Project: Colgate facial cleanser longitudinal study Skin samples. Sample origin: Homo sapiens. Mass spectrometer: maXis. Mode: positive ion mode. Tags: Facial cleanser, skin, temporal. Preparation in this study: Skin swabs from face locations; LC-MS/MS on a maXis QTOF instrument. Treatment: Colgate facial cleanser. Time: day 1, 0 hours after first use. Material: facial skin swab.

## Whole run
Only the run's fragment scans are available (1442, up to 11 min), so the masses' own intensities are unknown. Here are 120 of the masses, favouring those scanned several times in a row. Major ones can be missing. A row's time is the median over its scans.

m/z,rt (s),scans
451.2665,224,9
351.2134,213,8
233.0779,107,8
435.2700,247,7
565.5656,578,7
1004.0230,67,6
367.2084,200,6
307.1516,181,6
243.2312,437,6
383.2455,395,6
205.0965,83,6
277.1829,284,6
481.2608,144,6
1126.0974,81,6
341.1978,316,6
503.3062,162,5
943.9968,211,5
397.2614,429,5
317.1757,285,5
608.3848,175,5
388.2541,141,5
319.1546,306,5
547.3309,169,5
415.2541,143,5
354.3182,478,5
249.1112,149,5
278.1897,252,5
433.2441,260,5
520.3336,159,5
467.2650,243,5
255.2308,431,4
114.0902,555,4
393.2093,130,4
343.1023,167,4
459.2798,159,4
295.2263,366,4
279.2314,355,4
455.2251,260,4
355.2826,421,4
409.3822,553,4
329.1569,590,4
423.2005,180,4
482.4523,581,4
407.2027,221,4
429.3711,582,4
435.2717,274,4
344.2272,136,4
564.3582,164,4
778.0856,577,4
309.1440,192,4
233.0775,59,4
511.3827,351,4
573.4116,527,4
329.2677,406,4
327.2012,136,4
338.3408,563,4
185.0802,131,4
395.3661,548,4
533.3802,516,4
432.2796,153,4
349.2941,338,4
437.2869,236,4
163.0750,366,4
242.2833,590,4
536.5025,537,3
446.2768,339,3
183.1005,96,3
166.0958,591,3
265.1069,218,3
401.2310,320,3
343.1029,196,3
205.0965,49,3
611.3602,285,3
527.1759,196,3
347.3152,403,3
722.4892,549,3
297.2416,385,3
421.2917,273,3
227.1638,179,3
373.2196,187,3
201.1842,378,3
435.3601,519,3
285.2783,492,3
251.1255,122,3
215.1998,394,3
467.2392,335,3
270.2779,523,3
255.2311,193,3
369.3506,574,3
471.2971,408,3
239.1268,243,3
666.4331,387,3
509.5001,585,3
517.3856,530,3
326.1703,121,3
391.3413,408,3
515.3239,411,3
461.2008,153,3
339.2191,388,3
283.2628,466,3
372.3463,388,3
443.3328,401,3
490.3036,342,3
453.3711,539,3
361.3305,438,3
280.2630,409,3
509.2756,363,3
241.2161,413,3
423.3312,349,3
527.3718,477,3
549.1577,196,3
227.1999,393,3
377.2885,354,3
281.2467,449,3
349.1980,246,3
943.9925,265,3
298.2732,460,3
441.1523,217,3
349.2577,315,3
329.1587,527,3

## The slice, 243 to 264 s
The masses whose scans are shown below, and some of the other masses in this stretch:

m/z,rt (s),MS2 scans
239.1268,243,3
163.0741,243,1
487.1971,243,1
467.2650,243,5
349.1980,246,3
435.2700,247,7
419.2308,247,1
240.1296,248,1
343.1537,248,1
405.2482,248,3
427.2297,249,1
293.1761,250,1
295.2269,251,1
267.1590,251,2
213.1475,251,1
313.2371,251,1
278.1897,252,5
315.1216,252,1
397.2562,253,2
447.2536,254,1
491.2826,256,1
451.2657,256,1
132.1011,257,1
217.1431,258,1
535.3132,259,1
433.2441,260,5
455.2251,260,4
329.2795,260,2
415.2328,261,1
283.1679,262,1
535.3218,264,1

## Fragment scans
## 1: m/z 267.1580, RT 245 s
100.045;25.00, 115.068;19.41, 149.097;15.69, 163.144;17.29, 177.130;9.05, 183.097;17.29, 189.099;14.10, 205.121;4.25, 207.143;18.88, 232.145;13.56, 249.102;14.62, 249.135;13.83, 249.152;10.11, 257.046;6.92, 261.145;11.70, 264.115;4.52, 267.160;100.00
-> Tentative composition C15H23O4+.

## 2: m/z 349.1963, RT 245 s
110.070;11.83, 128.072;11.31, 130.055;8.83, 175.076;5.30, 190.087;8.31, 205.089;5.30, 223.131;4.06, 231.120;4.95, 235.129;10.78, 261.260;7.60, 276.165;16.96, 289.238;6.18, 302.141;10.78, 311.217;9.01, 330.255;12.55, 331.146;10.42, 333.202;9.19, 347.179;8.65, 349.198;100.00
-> Tentative composition C18H30NaO5+. This scan alone may not settle the call.

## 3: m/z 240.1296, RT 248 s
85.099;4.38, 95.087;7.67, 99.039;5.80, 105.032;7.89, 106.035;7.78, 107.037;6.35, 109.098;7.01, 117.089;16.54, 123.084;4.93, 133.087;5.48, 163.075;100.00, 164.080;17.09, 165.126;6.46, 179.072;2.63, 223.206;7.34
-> Likely formula C13H18O4 ([M+H]+, ion C13H19O4+). Estimated probability 0.89. Likely class: Benzene and substituted derivatives. What was isolated is the M+1 isotope of that ion.

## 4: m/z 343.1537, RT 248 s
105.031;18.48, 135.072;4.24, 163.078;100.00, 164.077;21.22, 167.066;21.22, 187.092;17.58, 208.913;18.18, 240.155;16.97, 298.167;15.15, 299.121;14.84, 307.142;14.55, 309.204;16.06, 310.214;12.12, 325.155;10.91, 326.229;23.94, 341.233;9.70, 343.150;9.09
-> Tentative composition C20H23O5+. Some main peaks are unassigned, so the spectrum may be mixed.

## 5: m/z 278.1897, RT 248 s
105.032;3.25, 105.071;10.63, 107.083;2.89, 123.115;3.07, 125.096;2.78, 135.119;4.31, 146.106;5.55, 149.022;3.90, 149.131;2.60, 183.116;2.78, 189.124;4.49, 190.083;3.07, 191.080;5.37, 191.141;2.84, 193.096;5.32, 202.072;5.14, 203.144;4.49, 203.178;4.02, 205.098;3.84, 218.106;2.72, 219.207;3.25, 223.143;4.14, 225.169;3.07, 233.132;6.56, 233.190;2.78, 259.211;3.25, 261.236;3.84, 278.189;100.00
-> Tentative composition C20H24N+.

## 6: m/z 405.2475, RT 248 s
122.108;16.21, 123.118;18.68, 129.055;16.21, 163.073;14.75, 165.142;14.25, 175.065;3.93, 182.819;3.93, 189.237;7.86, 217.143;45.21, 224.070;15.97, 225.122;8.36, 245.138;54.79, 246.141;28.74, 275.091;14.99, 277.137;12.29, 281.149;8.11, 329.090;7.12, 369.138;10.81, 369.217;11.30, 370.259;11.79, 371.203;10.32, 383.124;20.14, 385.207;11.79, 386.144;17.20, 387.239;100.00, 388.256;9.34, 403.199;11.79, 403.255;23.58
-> Tentative composition C20H37O8+.
Annotated peaks: 123.118 C9H15+ | 129.055 C6H9O3+ | 217.143 C11H21O4+ | 245.138 C12H21O5+ | 371.203 C19H31O7+ | 387.239 C20H35O7+ (H2O lost)

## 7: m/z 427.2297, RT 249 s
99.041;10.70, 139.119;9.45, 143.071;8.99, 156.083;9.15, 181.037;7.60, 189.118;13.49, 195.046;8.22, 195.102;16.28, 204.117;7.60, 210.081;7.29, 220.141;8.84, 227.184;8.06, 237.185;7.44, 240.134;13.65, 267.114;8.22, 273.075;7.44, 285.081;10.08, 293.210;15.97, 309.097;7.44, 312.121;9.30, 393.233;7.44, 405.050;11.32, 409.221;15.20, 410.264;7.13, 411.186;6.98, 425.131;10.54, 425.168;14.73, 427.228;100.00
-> Ion formula C20H36NaO8+; adduct and structure open. This ion alone may not settle the call.

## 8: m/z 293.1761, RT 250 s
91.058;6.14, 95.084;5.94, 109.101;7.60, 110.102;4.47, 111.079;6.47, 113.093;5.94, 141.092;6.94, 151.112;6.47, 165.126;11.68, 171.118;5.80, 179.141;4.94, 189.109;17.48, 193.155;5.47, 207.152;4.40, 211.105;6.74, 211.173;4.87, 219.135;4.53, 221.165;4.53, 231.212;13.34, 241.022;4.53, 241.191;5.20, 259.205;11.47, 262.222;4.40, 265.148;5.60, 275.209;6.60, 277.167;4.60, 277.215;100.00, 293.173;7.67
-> Small ions: 171.118 C13H15+, 151.112 C10H15O+, 141.092 C8H13O2+, 109.101 C8H13+.

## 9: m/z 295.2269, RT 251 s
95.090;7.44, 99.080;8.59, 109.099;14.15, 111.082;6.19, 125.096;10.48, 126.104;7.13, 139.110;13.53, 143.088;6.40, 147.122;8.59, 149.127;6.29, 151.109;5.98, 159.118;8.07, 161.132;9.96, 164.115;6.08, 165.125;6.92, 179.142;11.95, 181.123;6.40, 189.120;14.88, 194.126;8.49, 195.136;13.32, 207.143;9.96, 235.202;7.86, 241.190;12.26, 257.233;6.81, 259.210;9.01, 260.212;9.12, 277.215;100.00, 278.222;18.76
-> Losses from the precursor: H2O to 277.215. Formula candidates: C18H31O3+, score 0.95. If right, neutral C18H30O3, [M+H]+. Assuming C18H31O3+: fragment formulas: 277.215 C18H29O2+, 195.136 C12H19O2+, 181.123 C11H17O2+, 179.142 C12H19O+, 161.132 C12H17+, 125.096 C8H13O+, 111.082 C7H11O+, 99.080 C6H11O+. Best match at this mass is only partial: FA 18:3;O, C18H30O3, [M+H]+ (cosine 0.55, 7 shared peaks).

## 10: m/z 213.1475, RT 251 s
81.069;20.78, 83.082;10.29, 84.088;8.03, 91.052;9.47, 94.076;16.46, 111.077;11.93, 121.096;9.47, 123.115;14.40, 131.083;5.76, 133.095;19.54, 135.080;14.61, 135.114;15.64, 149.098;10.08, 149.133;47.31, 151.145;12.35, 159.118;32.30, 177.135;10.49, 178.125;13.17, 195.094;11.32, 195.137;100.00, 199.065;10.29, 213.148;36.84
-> Ion formula C12H21O3+; adduct and structure open.

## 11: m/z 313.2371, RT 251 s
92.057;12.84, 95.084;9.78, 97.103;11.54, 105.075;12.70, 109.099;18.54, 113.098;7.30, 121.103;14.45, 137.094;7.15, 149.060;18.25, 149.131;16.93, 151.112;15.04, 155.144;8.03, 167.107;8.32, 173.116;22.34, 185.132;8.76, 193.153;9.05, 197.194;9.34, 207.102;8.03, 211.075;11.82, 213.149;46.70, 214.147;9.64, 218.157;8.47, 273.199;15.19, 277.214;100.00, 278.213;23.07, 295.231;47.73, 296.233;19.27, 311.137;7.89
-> Likely formula C18H32O4 ([M+H]+, ion C18H33O4+). Estimated probability 0.79. Likely class: Lactones.
Annotated peaks: 149.060 C9H9O2+ | 151.112 C10H15O+ | 155.144 C10H19O+ | 167.107 C10H15O2+ | 173.116 C9H17O3+ | 213.149 C12H21O3+ | 277.214 C18H29O2+ (2 H2O lost)

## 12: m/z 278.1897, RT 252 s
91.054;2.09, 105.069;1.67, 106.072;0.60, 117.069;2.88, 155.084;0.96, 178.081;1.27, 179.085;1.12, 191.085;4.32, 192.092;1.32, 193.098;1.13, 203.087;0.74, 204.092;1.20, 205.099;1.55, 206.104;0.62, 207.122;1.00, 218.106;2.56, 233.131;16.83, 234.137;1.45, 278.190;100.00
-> Ion formula C20H24N+; adduct and structure open. Estimated probability 1.00. Likely class: Dibenzocycloheptenes.
Annotated peaks: 91.054 C7H7+ | 105.069 C8H9+ | 117.069 C9H9+ | 155.084 C12H11+ | 179.085 C14H11+ (C6H13N lost) | 191.085 C15H11+ (C5H13N lost) | 233.131 C18H17+ (C2H7N lost) | 278.190 precursor

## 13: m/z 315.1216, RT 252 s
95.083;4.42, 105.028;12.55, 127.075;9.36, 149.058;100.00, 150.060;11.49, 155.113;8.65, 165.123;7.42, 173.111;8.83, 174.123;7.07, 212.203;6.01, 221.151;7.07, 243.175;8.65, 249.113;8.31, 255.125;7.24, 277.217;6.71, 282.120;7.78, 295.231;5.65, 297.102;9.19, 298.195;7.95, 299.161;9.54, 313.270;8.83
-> [M+H]+ of C18H18O5; best candidate, uncertain: Diethylene glycol dibenzoate, O=C(OCCOCCOC(=O)c1ccccc1)c1ccccc1. This scan alone may not settle the call. Estimated probability 0.67.
Annotated peaks: 127.075 C7H11O2+ | 149.058 C9H9O2+ | 249.113 C14H17O4+ (C4H2O lost)
Candidates for C18H18O5 [M+H]+, with the chance of each: Diethylene glycol dibenzoate, O=C(OCCOCCOC(=O)c1ccccc1)c1ccccc1: 0.67 | not listed: 0.33

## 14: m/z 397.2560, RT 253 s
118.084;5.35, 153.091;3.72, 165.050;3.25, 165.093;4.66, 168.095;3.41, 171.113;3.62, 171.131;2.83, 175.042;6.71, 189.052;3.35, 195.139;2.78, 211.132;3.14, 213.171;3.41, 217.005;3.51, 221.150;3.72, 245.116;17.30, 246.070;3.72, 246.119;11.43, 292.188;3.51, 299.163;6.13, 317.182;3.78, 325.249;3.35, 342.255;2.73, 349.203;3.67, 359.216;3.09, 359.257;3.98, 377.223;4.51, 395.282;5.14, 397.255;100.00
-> Tentative composition C20H38NaO6+. This ion alone may not settle the call.

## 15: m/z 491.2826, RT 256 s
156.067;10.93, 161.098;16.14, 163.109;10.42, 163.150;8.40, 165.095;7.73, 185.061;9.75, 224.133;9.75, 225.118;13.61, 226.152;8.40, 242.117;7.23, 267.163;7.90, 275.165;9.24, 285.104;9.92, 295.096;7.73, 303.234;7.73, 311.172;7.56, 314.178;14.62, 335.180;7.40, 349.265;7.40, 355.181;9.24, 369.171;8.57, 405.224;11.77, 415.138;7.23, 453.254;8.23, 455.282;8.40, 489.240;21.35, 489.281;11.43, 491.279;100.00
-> Tentative composition C22H44NaO10+. This ion alone may not settle the call.

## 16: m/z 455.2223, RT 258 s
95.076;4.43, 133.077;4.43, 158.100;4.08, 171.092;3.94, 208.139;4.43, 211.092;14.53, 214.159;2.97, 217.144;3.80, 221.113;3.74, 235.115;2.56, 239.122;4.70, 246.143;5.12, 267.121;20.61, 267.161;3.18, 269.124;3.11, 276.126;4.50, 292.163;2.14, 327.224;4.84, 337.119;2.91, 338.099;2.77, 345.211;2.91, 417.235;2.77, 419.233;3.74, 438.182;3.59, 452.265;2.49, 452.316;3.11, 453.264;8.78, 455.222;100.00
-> Tentative composition C21H36NaO9+. This ion alone may not settle the call.

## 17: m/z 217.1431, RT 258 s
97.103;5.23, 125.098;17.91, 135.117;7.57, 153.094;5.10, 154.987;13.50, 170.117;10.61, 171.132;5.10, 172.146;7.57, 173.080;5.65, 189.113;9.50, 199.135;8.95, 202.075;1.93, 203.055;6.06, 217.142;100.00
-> Likely formula C11H20O4 ([M+H]+, ion C11H21O4+).

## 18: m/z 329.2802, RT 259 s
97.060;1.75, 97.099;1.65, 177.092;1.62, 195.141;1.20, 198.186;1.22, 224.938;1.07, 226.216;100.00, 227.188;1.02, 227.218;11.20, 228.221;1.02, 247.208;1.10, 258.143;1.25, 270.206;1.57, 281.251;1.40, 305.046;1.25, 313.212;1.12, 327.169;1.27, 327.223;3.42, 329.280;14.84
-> Likely formula C18H36N2O3 ([M+H]+, ion C18H37N2O3+). This scan alone may not settle the call. Estimated probability 0.75.
Annotated peaks: 226.216 C14H28NO+ | 329.280 precursor

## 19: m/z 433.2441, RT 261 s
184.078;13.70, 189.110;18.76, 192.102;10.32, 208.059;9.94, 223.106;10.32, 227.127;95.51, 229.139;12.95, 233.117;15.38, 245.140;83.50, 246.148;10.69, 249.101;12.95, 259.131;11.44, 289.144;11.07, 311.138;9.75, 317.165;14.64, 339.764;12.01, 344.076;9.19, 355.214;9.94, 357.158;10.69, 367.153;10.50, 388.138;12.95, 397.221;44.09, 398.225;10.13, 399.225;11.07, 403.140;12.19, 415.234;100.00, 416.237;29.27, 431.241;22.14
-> Losses from the precursor: H2O to 415.234, 2 H2O to 397.221.

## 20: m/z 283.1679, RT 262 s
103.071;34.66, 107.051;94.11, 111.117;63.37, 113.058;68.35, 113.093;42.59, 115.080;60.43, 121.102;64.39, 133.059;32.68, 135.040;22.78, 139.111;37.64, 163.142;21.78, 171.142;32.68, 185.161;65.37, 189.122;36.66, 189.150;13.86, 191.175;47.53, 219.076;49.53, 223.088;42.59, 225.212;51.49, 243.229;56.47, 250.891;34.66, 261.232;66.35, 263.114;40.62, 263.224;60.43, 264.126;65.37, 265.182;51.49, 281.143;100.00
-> Small ions: 121.102 C9H13+, 111.117 C8H15+.

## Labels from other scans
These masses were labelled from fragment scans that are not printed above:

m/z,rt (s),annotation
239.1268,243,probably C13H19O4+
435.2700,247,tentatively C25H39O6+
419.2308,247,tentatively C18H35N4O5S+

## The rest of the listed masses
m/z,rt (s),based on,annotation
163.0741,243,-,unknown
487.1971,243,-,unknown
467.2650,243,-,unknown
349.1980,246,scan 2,tentatively C18H30NaO5+
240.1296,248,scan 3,perhaps an isotope peak of C13H19O4+
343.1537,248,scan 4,tentatively C20H23O5+ (the spectrum may be mixed)
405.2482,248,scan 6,tentatively C20H37O8+
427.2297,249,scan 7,probably C20H36NaO8+
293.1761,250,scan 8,unknown
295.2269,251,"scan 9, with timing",probably [M+H-H2O]+ of the molecule that gives 313.2371 (C18H32O4)
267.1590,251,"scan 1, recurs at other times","tentatively C15H23O4+ (perhaps background, or a peak's tail)"
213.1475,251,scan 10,probably C12H21O3+
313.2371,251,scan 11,probably C18H32O4 [M+H]+
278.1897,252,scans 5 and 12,tentatively C20H24N+
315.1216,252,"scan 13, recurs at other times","tentatively Diethylene glycol dibenzoate, C18H18O5 [M+H]+, usually a lab contaminant (perhaps background, or a peak's tail)"
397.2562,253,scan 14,tentatively C20H38NaO6+
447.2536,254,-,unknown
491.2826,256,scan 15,tentatively C22H44NaO10+
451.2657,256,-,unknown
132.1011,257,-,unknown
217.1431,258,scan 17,probably C11H20O4 [M+H]+
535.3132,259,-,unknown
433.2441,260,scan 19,unknown
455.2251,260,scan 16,tentatively C21H36NaO9+
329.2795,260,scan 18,probably C18H36N2O3 [M+H]+
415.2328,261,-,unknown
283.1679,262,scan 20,unknown
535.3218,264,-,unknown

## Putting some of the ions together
- At 251 s, 2 masses probably come from one molecule, C18H32O4: 313.2371 [M+H]+ and 295.2269 [M+H-H2O]+.